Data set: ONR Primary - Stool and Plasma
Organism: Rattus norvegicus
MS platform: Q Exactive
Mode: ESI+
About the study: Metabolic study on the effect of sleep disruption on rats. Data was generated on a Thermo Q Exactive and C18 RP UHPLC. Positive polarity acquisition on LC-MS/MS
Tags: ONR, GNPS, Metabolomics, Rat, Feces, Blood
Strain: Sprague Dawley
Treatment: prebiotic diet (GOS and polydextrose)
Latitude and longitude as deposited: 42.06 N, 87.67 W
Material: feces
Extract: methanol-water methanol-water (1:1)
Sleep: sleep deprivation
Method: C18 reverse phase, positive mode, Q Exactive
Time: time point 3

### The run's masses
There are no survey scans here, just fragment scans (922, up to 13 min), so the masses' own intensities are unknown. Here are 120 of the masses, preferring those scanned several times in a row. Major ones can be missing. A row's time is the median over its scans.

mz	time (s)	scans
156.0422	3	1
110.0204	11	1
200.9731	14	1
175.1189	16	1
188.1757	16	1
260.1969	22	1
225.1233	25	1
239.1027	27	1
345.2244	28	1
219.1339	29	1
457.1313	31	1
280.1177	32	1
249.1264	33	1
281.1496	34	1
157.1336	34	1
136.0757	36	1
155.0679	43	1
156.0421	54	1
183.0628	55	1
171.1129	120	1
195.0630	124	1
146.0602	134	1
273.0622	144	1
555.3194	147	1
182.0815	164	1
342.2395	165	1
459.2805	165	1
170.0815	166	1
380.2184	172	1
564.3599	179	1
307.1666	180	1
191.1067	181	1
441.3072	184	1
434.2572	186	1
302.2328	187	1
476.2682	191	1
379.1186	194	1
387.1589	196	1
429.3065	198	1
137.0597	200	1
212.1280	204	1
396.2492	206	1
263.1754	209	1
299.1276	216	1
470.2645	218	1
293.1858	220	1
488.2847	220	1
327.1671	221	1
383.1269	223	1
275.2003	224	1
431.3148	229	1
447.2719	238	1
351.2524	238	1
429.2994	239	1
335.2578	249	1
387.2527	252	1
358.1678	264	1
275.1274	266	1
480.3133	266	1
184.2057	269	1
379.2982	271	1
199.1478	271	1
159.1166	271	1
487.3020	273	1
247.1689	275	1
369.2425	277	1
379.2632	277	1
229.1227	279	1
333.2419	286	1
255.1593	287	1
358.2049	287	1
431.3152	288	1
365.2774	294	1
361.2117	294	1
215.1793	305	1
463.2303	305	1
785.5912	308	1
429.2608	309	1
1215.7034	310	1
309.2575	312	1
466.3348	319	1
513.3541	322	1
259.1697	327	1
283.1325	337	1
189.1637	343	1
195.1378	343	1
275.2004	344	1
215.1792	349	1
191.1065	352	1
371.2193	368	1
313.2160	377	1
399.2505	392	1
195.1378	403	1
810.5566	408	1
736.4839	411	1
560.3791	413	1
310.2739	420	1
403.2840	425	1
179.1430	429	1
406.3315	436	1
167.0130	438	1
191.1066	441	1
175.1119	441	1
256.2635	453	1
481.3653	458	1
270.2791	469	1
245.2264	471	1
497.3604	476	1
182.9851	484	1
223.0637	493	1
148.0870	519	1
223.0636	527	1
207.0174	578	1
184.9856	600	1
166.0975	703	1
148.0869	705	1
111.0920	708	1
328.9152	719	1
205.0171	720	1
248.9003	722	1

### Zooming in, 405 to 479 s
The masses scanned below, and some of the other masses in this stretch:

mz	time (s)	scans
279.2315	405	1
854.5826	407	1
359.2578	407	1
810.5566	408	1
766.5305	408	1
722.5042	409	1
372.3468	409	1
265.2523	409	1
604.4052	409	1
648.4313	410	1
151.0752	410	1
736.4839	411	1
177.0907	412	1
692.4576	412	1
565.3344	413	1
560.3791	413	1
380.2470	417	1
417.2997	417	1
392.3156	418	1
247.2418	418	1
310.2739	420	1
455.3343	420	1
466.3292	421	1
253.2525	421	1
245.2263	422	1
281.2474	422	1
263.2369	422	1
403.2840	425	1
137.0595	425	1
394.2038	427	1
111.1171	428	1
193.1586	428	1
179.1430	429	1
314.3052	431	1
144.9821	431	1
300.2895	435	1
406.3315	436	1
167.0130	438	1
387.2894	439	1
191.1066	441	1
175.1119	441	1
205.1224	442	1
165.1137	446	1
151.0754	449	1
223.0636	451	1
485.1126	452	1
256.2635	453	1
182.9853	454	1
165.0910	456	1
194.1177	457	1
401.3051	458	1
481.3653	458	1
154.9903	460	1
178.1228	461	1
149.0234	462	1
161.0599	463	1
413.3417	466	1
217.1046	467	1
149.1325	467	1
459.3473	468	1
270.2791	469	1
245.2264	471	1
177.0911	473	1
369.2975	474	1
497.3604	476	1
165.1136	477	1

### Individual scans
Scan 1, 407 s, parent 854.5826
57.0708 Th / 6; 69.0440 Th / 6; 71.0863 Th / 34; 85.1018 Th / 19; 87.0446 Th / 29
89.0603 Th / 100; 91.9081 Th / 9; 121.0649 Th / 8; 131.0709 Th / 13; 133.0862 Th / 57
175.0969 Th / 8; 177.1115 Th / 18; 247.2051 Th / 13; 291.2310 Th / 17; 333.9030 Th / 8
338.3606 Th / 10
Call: Tentatively CCCCCCCCCc1ccc(OCCOCCOCCOCCOCCOCCOCCOCCOCCOCCOCCOCCOCCOCCO)cc1 or a related isomer (C43H80O15, [M+NH4]+). Confidence 0.52.
Structure candidates for C43H80O15 [M+NH4]+, most likely first: CCCCCCCCCc1ccc(OCCOCCOCCOCCOCCOCCOCCOCCOCCOCCOCCOCCOCCOCCO)cc1 (33%); CCC(C)CCC(CC)c1ccc(OCCOCCOCCOCCOCCOCCOCCOCCOCCOCCOCCOCCOCCOCCO)cc1 (6%); CCCCCCC(C)(C)c1ccc(OCCOCCOCCOCCOCCOCCOCCOCCOCCOCCOCCOCCOCCOCCO)cc1 (4%); not listed (57%)
Annotated peaks: m/z 247.2051 C17H27O+; m/z 177.1115 C8H17O4+; m/z 175.0969 C8H15O4+; m/z 133.0862 C6H13O3+; m/z 131.0709 C6H11O3+; m/z 121.0649 C8H9O+; m/z 89.0603 C4H9O2+; m/z 87.0446 C4H7O2+; m/z 85.1018 C6H13+; m/z 71.0863 C5H11+; m/z 57.0708 C4H9+

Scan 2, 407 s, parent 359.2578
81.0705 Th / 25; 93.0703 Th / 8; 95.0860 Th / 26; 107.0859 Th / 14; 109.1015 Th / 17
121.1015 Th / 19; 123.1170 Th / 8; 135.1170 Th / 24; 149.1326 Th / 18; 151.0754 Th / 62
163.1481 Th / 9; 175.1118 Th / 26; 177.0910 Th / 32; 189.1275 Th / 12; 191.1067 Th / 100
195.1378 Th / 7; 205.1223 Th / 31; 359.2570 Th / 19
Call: Composition C23H35O3+; not identified further. Confidence 1.00.
Annotated peaks: m/z 359.2570 precursor; m/z 205.1223 C13H17O2+ loss of C10H18O; m/z 195.1378 C12H19O2+ loss of C11H16O; m/z 191.1067 C12H15O2+ loss of C11H20O; m/z 189.1275 C13H17O+ loss of C10H18O2; m/z 177.0910 C11H13O2+ loss of C12H22O; m/z 175.1118 C12H15O+ loss of C11H20O2; m/z 163.1481 C12H19+ loss of C11H16O3; m/z 151.0754 C9H11O2+; m/z 149.1326 C11H17+; m/z 135.1170 C10H15+; m/z 123.1170 C9H15+; m/z 121.1015 C9H13+; m/z 109.1015 C8H13+; m/z 107.0859 C8H11+; m/z 95.0860 C7H11+; m/z 93.0703 C7H9+; m/z 81.0705 C6H9+

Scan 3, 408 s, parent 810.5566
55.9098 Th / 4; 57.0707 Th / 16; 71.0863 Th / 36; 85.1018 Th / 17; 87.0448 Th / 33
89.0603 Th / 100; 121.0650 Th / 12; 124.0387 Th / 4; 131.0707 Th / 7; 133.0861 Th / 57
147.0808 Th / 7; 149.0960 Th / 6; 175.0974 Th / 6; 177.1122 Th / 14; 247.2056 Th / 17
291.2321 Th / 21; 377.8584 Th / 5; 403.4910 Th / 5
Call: Likely formula C41H76O14 ([M+NH4]+, ion C41H80NO14+). Confidence 0.94. Likely class: Phenol ethers.
Structure candidates for C41H76O14 [M+NH4]+, most likely first: CCCCCCCCCc1ccc(OCCOCCOCCOCCOCCOCCOCCOCCOCCOCCOCCOCCOCCO)cc1 (46%); CCCCCCC(C)(C)c1ccc(OCCOCCOCCOCCOCCOCCOCCOCCOCCOCCOCCOCCOCCO)cc1 (7%); CCC(C)CCC(CC)c1ccc(OCCOCCOCCOCCOCCOCCOCCOCCOCCOCCOCCOCCOCCO)cc1 (5%); CCCCCC(C)(CC)c1ccc(OCCOCCOCCOCCOCCOCCOCCOCCOCCOCCOCCOCCOCCO)cc1 (4%); not listed (38%)
Annotated peaks: m/z 291.2321 C19H31O2+; m/z 247.2056 C17H27O+; m/z 177.1122 C8H17O4+; m/z 175.0974 C8H15O4+; m/z 149.0960 C10H13O+; m/z 147.0808 C10H11O+; m/z 133.0861 C6H13O3+; m/z 131.0707 C6H11O3+; m/z 121.0650 C8H9O+; m/z 89.0603 C4H9O2+; m/z 87.0448 C4H7O2+; m/z 85.1018 C6H13+; m/z 71.0863 C5H11+; m/z 57.0707 C4H9+

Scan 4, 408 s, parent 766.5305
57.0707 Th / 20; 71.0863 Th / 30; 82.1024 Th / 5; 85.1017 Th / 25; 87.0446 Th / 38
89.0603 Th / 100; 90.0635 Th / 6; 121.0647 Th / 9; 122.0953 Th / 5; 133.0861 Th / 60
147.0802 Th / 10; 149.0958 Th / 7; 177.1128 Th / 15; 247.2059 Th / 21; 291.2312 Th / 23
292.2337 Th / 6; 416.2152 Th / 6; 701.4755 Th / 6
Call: Tentatively CCCCCCCCCc1ccc(OCCOCCOCCOCCOCCOCCOCCOCCOCCOCCOCCOCCO)cc1 or a related isomer (C39H72O13, [M+NH4]+). Confidence 0.53. Likely class: Phenol ethers.
Structure candidates for C39H72O13 [M+NH4]+, most likely first: CCCCCCCCCc1ccc(OCCOCCOCCOCCOCCOCCOCCOCCOCCOCCOCCOCCO)cc1 (34%); CCCCCCC(C)(C)c1ccc(OCCOCCOCCOCCOCCOCCOCCOCCOCCOCCOCCOCCO)cc1 (10%); CCC(C)CCC(CC)c1ccc(OCCOCCOCCOCCOCCOCCOCCOCCOCCOCCOCCOCCO)cc1 (6%); CCCCC(CCCC)c1ccc(OCCOCCOCCOCCOCCOCCOCCOCCOCCOCCOCCOCCO)cc1 (3%); not listed (47%)
Annotated peaks: m/z 247.2059 C17H27O+; m/z 177.1128 C8H17O4+; m/z 149.0958 C10H13O+; m/z 147.0802 C10H11O+; m/z 133.0861 C6H13O3+; m/z 121.0647 C8H9O+; m/z 89.0603 C4H9O2+; m/z 87.0446 C4H7O2+; m/z 85.1017 C6H13+; m/z 71.0863 C5H11+; m/z 57.0707 C4H9+

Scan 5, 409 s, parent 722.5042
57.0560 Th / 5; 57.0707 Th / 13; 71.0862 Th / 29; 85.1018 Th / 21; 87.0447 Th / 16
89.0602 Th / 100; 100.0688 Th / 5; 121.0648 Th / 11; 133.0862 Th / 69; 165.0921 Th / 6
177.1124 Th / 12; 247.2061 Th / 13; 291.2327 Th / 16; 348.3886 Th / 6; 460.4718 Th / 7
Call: Tentatively CCCCCCCCCc1ccc(OCCOCCOCCOCCOCCOCCOCCOCCOCCOCCOCCO)cc1 or a related isomer (C37H68O12, [M+NH4]+). Confidence 0.52. Likely class: Phenol ethers.
Structure candidates for C37H68O12 [M+NH4]+, most likely first: CCCCCCCCCc1ccc(OCCOCCOCCOCCOCCOCCOCCOCCOCCOCCOCCO)cc1 (37%); CCCCCCC(C)(C)c1ccc(OCCOCCOCCOCCOCCOCCOCCOCCOCCOCCOCCO)cc1 (11%); CCC(C)CCC(CC)c1ccc(OCCOCCOCCOCCOCCOCCOCCOCCOCCOCCOCCO)cc1 (6%); not listed (46%)
Annotated peaks: m/z 291.2327 C19H31O2+; m/z 247.2061 C17H27O+; m/z 177.1124 C8H17O4+; m/z 165.0921 C10H13O2+; m/z 133.0862 C6H13O3+; m/z 121.0648 C8H9O+; m/z 89.0602 C4H9O2+; m/z 87.0447 C4H7O2+; m/z 85.1018 C6H13+; m/z 71.0862 C5H11+; m/z 57.0707 C4H9+

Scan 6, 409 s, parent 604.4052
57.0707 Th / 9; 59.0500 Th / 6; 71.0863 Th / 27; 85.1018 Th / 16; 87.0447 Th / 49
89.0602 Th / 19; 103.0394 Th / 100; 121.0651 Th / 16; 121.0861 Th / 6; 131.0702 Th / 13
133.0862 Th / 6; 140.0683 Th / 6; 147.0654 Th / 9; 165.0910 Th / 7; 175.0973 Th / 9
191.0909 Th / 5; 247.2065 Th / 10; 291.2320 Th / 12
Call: [M+NH4]+ of C31H54O10; best candidate, uncertain: CCCCCCCCCc1ccc(OCCOCCOCCOCCOCCOCCOCCOCC(=O)O)cc1. Confidence 0.51. Likely class: Phenol ethers.
Structure candidates for C31H54O10 [M+NH4]+, most likely first: CCCCCCCCCc1ccc(OCCOCCOCCOCCOCCOCCOCCOCC(=O)O)cc1 (51%); CCC(C)CCC(CC)c1ccc(OCCOCCOCCOCCOCCOCCOCCOCC(=O)O)cc1 (7%); not listed (42%)
Annotated peaks: m/z 291.2320 C19H31O2+; m/z 247.2065 C17H27O+; m/z 191.0909 C8H15O5+; m/z 175.0973 C8H15O4+; m/z 165.0910 C10H13O2+; m/z 147.0654 C6H11O4+; m/z 133.0862 C6H13O3+; m/z 131.0702 C6H11O3+; m/z 121.0861 C5H13O3+; m/z 121.0651 C8H9O+; m/z 103.0394 C4H7O3+; m/z 89.0602 C4H9O2+; m/z 87.0447 C4H7O2+; m/z 85.1018 C6H13+; m/z 71.0863 C5H11+; m/z 59.0500 C3H7O+; m/z 57.0707 C4H9+

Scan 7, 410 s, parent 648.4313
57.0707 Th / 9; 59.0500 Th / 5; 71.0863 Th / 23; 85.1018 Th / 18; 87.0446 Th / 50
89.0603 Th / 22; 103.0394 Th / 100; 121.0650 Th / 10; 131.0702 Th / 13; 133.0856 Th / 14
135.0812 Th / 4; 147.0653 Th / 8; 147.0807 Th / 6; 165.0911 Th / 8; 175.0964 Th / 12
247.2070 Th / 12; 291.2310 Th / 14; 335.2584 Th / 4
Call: Likely formula C33H58O11 ([M+NH4]+, ion C33H62NO11+). Confidence 0.99. Likely class: Phenol ethers.
Structure candidates for C33H58O11 [M+NH4]+, most likely first: CCCCCCCCCc1ccc(OCCOCCOCCOCCOCCOCCOCCOCCOCC(=O)O)cc1 (in silico) (11%); CCC(C)CCC(CC)c1ccc(OCCOCCOCCOCCOCCOCCOCCOCCOCC(=O)O)cc1 (5%); not listed (84%)
Annotated peaks: m/z 335.2584 C21H35O3+; m/z 247.2070 C17H27O+; m/z 175.0964 C8H15O4+; m/z 165.0911 C10H13O2+; m/z 147.0807 C10H11O+; m/z 147.0653 C6H11O4+; m/z 135.0812 C9H11O+; m/z 133.0856 C6H13O3+; m/z 131.0702 C6H11O3+; m/z 121.0650 C8H9O+; m/z 103.0394 C4H7O3+; m/z 89.0603 C4H9O2+; m/z 87.0446 C4H7O2+; m/z 85.1018 C6H13+; m/z 71.0863 C5H11+; m/z 59.0500 C3H7O+; m/z 57.0707 C4H9+

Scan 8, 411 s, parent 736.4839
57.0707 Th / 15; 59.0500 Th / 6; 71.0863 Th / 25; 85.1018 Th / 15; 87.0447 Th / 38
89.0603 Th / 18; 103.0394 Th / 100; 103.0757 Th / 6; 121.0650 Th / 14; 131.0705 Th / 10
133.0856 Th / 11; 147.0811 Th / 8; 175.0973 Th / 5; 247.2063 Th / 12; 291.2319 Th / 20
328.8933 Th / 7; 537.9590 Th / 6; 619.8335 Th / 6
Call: Likely formula C37H66O13 ([M+NH4]+, ion C37H70NO13+). Confidence 0.98. Likely class: Phenol ethers.
Structure candidates for C37H66O13 [M+NH4]+, most likely first: CCCCCCCCCc1ccc(OCCOCCOCCOCCOCCOCCOCCOCCOCCOCCOCC(=O)O)cc1 (45%); CCC(C)CCC(CC)c1ccc(OCCOCCOCCOCCOCCOCCOCCOCCOCCOCCOCC(=O)O)cc1 (7%); not listed (48%)
Annotated peaks: m/z 291.2319 C19H31O2+; m/z 247.2063 C17H27O+; m/z 175.0973 C8H15O4+; m/z 147.0811 C10H11O+; m/z 133.0856 C6H13O3+; m/z 131.0705 C6H11O3+; m/z 121.0650 C8H9O+; m/z 103.0757 C5H11O2+; m/z 103.0394 C4H7O3+; m/z 89.0603 C4H9O2+; m/z 87.0447 C4H7O2+; m/z 85.1018 C6H13+; m/z 71.0863 C5H11+; m/z 59.0500 C3H7O+; m/z 57.0707 C4H9+

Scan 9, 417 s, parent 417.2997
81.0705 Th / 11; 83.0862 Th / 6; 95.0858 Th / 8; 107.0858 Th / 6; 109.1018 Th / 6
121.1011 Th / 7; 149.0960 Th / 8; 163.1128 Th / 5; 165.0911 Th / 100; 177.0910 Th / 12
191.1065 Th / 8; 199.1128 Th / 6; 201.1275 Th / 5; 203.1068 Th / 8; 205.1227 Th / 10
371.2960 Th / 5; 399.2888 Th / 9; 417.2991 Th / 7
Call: Composition C26H41O4+; not identified further. Confidence 1.00. Likely class: Prenol lipids.
Annotated peaks: m/z 417.2991 precursor; m/z 399.2888 C26H39O3+ loss of H2O; m/z 371.2960 C25H39O2+ loss of CH2O2; m/z 205.1227 C13H17O2+; m/z 203.1068 C13H15O2+; m/z 201.1275 C14H17O+; m/z 199.1128 C14H15O+; m/z 191.1065 C12H15O2+; m/z 177.0910 C11H13O2+; m/z 165.0911 C10H13O2+; m/z 163.1128 C11H15O+; m/z 149.0960 C10H13O+; m/z 121.1011 C9H13+; m/z 109.1018 C8H13+; m/z 107.0858 C8H11+; m/z 95.0858 C7H11+; m/z 83.0862 C6H11+; m/z 81.0705 C6H9+

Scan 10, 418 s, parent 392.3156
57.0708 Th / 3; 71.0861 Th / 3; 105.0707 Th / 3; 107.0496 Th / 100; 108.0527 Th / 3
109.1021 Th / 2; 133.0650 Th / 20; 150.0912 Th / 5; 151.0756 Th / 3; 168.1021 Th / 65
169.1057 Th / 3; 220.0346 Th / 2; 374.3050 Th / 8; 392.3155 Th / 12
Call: Likely formula C24H41NO3 ([M+H]+, ion C24H42NO3+). Confidence 0.99. Likely class: Benzene and substituted derivatives.
Structure candidates for C24H41NO3 [M+H]+, most likely first: CCCCCCCCCCCCCCC(=O)NC(CO)Cc1ccc(O)cc1 (in silico) (16%); not listed (84%)
Annotated peaks: m/z 392.3155 precursor; m/z 374.3050 C24H40NO2+ loss of H2O; m/z 168.1021 C9H14NO2+; m/z 150.0912 C9H12NO+; m/z 133.0650 C9H9O+; m/z 107.0496 C7H7O+

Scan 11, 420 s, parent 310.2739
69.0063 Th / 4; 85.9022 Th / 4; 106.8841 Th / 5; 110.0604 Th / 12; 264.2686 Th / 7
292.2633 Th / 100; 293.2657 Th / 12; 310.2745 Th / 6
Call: Composition C19H36NO2+; not identified further. Confidence 1.00.
Annotated peaks: m/z 310.2745 precursor; m/z 292.2633 C19H34NO+ loss of H2O; m/z 264.2686 C18H34N+ loss of CH2O2; m/z 110.0604 C6H8NO+

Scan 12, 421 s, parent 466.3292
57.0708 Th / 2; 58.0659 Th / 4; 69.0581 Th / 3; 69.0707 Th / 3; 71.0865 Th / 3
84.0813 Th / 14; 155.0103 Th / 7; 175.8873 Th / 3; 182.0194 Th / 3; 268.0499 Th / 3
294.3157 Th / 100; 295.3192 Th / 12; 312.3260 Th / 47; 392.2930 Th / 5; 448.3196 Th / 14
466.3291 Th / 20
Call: Likely formula C23H48NO6P ([M+H]+, ion C23H49NO6P+). Confidence 0.95. Likely class: Glycerophospholipids.
Annotated peaks: m/z 466.3291 precursor; m/z 448.3196 C23H47NO5P+ loss of H2O; m/z 392.2930 C20H43NO4P+ loss of C3H6O2; m/z 312.3260 C20H42NO+ loss of C3H7O5P; m/z 294.3157 C20H40N+ loss of C3H9O6P; m/z 155.0103 C3H8O5P+; m/z 84.0813 C5H10N+; m/z 58.0659 C3H8N+

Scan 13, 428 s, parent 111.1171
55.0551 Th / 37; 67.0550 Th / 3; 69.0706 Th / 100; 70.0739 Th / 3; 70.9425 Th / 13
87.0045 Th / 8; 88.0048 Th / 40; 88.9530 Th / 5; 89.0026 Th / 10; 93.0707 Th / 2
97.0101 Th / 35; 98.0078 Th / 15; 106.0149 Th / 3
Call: Composition C8H15+; not identified further. Confidence 0.99.
Annotated peaks: m/z 69.0706 C5H9+ loss of C3H6; m/z 55.0551 C4H7+ loss of C4H8

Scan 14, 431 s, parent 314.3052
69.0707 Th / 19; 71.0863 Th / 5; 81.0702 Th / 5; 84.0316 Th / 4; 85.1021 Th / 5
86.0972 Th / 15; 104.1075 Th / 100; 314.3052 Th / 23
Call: Likely formula C19H39NO2 ([M+H]+, ion C19H40NO2+). Confidence 0.98.
Structure candidates for C19H39NO2 [M+H]+, most likely first: N-[(2R)-1-hydroxy-3-methylbutan-2-yl]tetradecanamide, CCCCCCCCCCCCCC(=O)NC(CO)C(C)C (16%); not listed (84%)
Annotated peaks: m/z 314.3052 precursor; m/z 104.1075 C5H14NO+; m/z 86.0972 C5H12N+; m/z 85.1021 C6H13+; m/z 81.0702 C6H9+; m/z 71.0863 C5H11+; m/z 69.0707 C5H9+

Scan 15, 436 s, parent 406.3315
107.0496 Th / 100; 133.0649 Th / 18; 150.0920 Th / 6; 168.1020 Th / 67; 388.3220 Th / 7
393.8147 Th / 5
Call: Likely formula C25H43NO3 ([M+H]+, ion C25H44NO3+). Confidence 1.00. Likely class: Benzene and substituted derivatives.
Structure candidates for C25H43NO3 [M+H]+, most likely first: CCCCCCCCCCCCCCCC(=O)NC(CO)Cc1ccc(O)cc1 (in silico) (17%); not listed (83%)
Annotated peaks: m/z 388.3220 C25H42NO2+ loss of H2O; m/z 168.1020 C9H14NO2+; m/z 150.0920 C9H12NO+; m/z 133.0649 C9H9O+; m/z 107.0496 C7H7O+

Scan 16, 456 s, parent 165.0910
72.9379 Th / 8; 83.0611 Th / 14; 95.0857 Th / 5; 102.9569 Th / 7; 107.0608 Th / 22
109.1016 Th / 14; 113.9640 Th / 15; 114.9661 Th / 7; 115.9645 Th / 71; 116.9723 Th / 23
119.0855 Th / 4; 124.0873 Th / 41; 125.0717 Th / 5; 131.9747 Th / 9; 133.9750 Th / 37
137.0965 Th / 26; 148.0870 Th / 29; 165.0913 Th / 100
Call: Best ion formula, uncertain: C10H13O2+.

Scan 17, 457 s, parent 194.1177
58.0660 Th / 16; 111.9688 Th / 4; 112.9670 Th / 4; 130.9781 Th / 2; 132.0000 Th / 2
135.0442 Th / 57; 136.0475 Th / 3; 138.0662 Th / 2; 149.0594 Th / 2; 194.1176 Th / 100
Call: Composition C11H16NO2+; not identified further. A better scan would help confirm this. Confidence 0.97.
Structure candidates for C11H16NO2 [M]+, most likely first: (4-carboxyphenyl)methyl-trimethylazanium, C[N+](C)(C)Cc1ccc(C(=O)O)cc1 (47%); not listed (53%)
Annotated peaks: m/z 194.1176 precursor; m/z 135.0442 C8H7O2+ loss of C3H9N; m/z 58.0660 C3H8N+ loss of C8H8O2

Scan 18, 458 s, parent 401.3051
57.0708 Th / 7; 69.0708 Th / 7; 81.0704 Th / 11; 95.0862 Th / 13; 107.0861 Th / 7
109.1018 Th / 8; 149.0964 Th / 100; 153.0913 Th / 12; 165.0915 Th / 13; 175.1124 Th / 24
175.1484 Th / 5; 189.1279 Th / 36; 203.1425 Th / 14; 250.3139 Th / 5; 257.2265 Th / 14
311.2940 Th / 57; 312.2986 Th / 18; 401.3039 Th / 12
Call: Likely formula C26H40O3 ([M+H]+, ion C26H41O3+). Confidence 0.72.
Annotated peaks: m/z 401.3039 precursor; m/z 257.2265 C19H29+ loss of C7H12O3; m/z 203.1425 C14H19O+ loss of C12H22O2; m/z 189.1279 C13H17O+; m/z 175.1484 C13H19+; m/z 175.1124 C12H15O+; m/z 165.0915 C10H13O2+; m/z 153.0913 C9H13O2+; m/z 149.0964 C10H13O+; m/z 109.1018 C8H13+; m/z 107.0861 C8H11+; m/z 95.0862 C7H11+; m/z 81.0704 C6H9+; m/z 69.0708 C5H9+; m/z 57.0708 C4H9+

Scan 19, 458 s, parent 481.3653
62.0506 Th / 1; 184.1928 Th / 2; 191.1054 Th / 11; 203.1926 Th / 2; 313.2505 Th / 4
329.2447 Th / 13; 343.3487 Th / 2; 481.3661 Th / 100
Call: Best ion formula, uncertain: C30H50NaO3+. Confidence 0.71.
Annotated peaks: m/z 481.3661 precursor; m/z 329.2447 C20H34NaO2+ loss of C10H16O; m/z 313.2505 C20H34NaO+ loss of C10H16O2; m/z 191.1054 C10H16NaO2+

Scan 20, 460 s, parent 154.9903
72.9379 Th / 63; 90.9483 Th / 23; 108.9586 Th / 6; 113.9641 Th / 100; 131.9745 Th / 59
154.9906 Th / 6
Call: Reads as inorganic or metal-containing ion. Confidence 0.80.

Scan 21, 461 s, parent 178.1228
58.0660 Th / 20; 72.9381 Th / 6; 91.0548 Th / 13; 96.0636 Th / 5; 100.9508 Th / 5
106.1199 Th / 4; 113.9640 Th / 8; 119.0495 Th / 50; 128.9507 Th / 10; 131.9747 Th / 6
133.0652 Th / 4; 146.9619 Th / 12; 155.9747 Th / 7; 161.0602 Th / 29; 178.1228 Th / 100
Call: Composition C11H16NO+; not identified further. A better scan would help confirm this. Confidence 0.98.
Structure candidates for C11H16NO [M]+, most likely first: (2-formylphenyl)methyl-trimethylazanium, C[N+](C)(C)Cc1ccccc1C=O (25%); trimethyl(phenacyl)azanium, C[N+](C)(C)CC(=O)c1ccccc1 (15%); (3-formylphenyl)methyl-trimethylazanium, C[N+](C)(C)Cc1cccc(C=O)c1 (9%); (4-formylphenyl)methyl-trimethylazanium, C[N+](C)(C)Cc1ccc(C=O)cc1 (6%); not listed (45%)
Annotated peaks: m/z 178.1228 precursor; m/z 133.0652 C9H9O+ loss of C2H7N; m/z 119.0495 C8H7O+ loss of C3H9N; m/z 91.0548 C7H7+ loss of C4H9NO; m/z 58.0660 C3H8N+ loss of C8H8O

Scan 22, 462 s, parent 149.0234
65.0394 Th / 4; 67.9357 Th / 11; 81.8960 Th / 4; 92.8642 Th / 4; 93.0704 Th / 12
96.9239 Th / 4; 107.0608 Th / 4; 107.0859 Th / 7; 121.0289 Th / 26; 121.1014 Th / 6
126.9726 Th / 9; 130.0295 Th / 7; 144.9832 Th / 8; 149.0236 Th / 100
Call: Best ion formula, uncertain: C8H5O3+.

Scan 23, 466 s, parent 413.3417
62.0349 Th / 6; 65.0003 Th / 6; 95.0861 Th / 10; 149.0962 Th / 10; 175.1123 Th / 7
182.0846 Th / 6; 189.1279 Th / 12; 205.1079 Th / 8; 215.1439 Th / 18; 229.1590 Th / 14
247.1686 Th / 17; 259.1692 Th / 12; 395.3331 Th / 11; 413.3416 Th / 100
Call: Likely formula C28H44O2 ([M+H]+, ion C28H45O2+). Confidence 0.71. Likely class: Steroids and steroid derivatives.
Structure candidates for C28H44O2 [M+H]+, most likely first: CC(C)CCCC(C)C1CCC2C3C(=C=O)C=C4CC(O)CCC4(C)C3CCC12C (15%); C=C(CCC(C)C1CCC2C3C(=O)C=C4CC(O)CCC4(C)C3CCC12C)C(C)C (12%); CC1=C(C=CC2=CCCC3(C)C2CCC3C(C)C=CC(C)C(C)C)CC(O)CC1O (6%); CC(C)CCCCC1CCC2C3C4OC5(C3CCC12C)C(C)C51CCCCC1C4=O (5%); not listed (62%)
Annotated peaks: m/z 413.3416 precursor; m/z 259.1692 C17H23O2+ loss of C11H22; m/z 229.1590 C16H21O+ loss of C12H24O; m/z 215.1439 C15H19O+ loss of C13H26O; m/z 189.1279 C13H17O+; m/z 175.1123 C12H15O+; m/z 149.0962 C10H13O+; m/z 95.0861 C7H11+

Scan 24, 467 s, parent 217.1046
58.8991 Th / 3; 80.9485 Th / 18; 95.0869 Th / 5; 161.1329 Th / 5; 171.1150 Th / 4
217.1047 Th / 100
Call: Reads as inorganic or metal-containing ion. A better scan would help confirm this. Confidence 0.78.

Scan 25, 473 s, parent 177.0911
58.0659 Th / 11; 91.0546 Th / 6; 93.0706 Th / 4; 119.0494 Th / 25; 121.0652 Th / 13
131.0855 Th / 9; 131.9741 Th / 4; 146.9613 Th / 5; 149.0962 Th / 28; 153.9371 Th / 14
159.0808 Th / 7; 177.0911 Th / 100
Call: Likely formula C11H12O2 ([M+H]+, ion C11H13O2+). Confidence 0.70.
Annotated peaks: m/z 177.0911 precursor; m/z 159.0808 C11H11O+ loss of H2O; m/z 149.0962 C10H13O+ loss of CO; m/z 131.0855 C10H11+ loss of CH2O2; m/z 121.0652 C8H9O+ loss of C3H4O; m/z 119.0494 C8H7O+ loss of C3H6O; m/z 93.0706 C7H9+ loss of C4H4O2; m/z 91.0546 C7H7+ loss of C4H6O2

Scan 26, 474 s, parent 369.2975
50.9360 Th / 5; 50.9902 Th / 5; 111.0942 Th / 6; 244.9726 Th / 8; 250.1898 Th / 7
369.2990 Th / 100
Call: Composition C20H42NaO4+; not identified further. Another ion of the same compound would help confirm this.

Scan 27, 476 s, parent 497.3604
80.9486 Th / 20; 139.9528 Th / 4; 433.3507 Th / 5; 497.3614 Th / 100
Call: Composition C30H50NaO4+; not identified further. Another ion of the same compound would help confirm this.

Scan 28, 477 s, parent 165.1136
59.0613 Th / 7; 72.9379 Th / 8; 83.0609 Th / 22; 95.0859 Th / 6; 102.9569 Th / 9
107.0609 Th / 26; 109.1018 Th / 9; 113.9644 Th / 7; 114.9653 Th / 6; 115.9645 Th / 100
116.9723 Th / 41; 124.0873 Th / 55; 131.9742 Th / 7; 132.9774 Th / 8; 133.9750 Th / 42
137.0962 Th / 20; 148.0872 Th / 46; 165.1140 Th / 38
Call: Best ion formula, uncertain: C8H13N4+.

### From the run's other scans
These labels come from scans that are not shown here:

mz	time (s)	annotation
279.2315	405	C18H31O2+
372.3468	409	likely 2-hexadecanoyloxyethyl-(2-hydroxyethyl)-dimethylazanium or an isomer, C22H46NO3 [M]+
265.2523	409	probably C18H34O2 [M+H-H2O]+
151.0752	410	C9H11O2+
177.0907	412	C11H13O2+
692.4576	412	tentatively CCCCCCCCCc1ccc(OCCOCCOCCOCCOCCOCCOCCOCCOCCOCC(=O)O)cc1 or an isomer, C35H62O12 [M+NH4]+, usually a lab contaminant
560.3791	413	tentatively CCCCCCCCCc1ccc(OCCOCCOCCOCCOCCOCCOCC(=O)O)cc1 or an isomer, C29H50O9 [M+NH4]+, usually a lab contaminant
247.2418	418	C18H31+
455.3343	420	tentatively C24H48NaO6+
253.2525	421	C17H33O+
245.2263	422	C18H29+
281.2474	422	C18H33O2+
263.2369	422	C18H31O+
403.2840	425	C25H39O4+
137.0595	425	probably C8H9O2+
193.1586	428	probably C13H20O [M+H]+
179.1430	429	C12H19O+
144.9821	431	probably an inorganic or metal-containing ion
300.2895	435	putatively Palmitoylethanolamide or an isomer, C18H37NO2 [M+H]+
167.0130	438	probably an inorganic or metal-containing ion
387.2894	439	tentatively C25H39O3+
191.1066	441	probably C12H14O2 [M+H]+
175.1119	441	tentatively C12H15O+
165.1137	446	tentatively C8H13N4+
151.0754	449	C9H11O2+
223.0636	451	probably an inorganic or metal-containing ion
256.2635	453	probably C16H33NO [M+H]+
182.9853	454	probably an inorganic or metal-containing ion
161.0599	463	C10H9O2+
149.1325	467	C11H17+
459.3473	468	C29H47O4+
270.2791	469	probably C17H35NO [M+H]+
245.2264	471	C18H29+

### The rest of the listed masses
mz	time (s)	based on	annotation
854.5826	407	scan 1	tentatively CCCCCCCCCc1ccc(OCCOCCOCCOCCOCCOCCOCCOCCOCCOCCOCCOCCOCCOCCO)cc1 or an isomer, C43H80O15 [M+NH4]+, usually a lab contaminant
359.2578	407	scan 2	C23H35O3+
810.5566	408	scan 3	probably C41H76O14 [M+NH4]+
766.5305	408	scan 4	tentatively CCCCCCCCCc1ccc(OCCOCCOCCOCCOCCOCCOCCOCCOCCOCCOCCOCCO)cc1 or an isomer, C39H72O13 [M+NH4]+, usually a lab contaminant
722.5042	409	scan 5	tentatively CCCCCCCCCc1ccc(OCCOCCOCCOCCOCCOCCOCCOCCOCCOCCOCCO)cc1 or an isomer, C37H68O12 [M+NH4]+, usually a lab contaminant
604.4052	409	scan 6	tentatively CCCCCCCCCc1ccc(OCCOCCOCCOCCOCCOCCOCCOCC(=O)O)cc1, C31H54O10 [M+NH4]+, usually a lab contaminant
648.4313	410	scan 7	probably C33H58O11 [M+NH4]+, in a PEG-type series, so probably a contaminant
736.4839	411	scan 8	probably C37H66O13 [M+NH4]+, in a PEG-type series, so probably a contaminant
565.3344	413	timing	probably [M+Na]+ of the molecule that gives 560.3791 (C29H50O9), usually a lab contaminant
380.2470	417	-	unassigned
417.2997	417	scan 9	C26H41O4+
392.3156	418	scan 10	probably C24H41NO3 [M+H]+
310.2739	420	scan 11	C19H36NO2+
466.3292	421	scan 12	probably C23H48NO6P [M+H]+
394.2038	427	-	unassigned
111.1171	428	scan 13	C8H15+
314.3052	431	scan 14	probably C19H39NO2 [M+H]+
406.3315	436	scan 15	probably C25H43NO3 [M+H]+
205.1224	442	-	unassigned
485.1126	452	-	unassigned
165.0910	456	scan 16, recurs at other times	tentatively C10H13O2+ (perhaps background, or a peak's tail)
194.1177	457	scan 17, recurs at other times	probably C11H16NO2+ (perhaps background, or a peak's tail)
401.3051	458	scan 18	probably C26H40O3 [M+H]+
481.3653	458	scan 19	tentatively C30H50NaO3+
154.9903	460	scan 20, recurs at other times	probably an inorganic or metal-containing ion (perhaps background, or a peak's tail)
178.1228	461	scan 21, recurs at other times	probably C11H16NO+ (perhaps background, or a peak's tail)
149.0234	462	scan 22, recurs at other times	tentatively C8H5O3+ (perhaps background, or a peak's tail)
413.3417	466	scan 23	probably C28H44O2 [M+H]+
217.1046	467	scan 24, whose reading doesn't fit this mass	unassigned
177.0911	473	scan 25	probably C11H12O2 [M+H]+
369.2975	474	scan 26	probably C20H42NaO4+
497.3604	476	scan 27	probably C30H50NaO4+
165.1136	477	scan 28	tentatively C8H13N4+

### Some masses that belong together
- At 413 s, 2 masses probably come from one molecule, tentatively CCCCCCCCCc1ccc(OCCOCCOCCOCCOCCOCCOCC(=O)O)cc1 or an isomer (C29H50O9), usually a lab contaminant: 560.3791 [M+NH4]+ and 565.3344 [M+Na]+.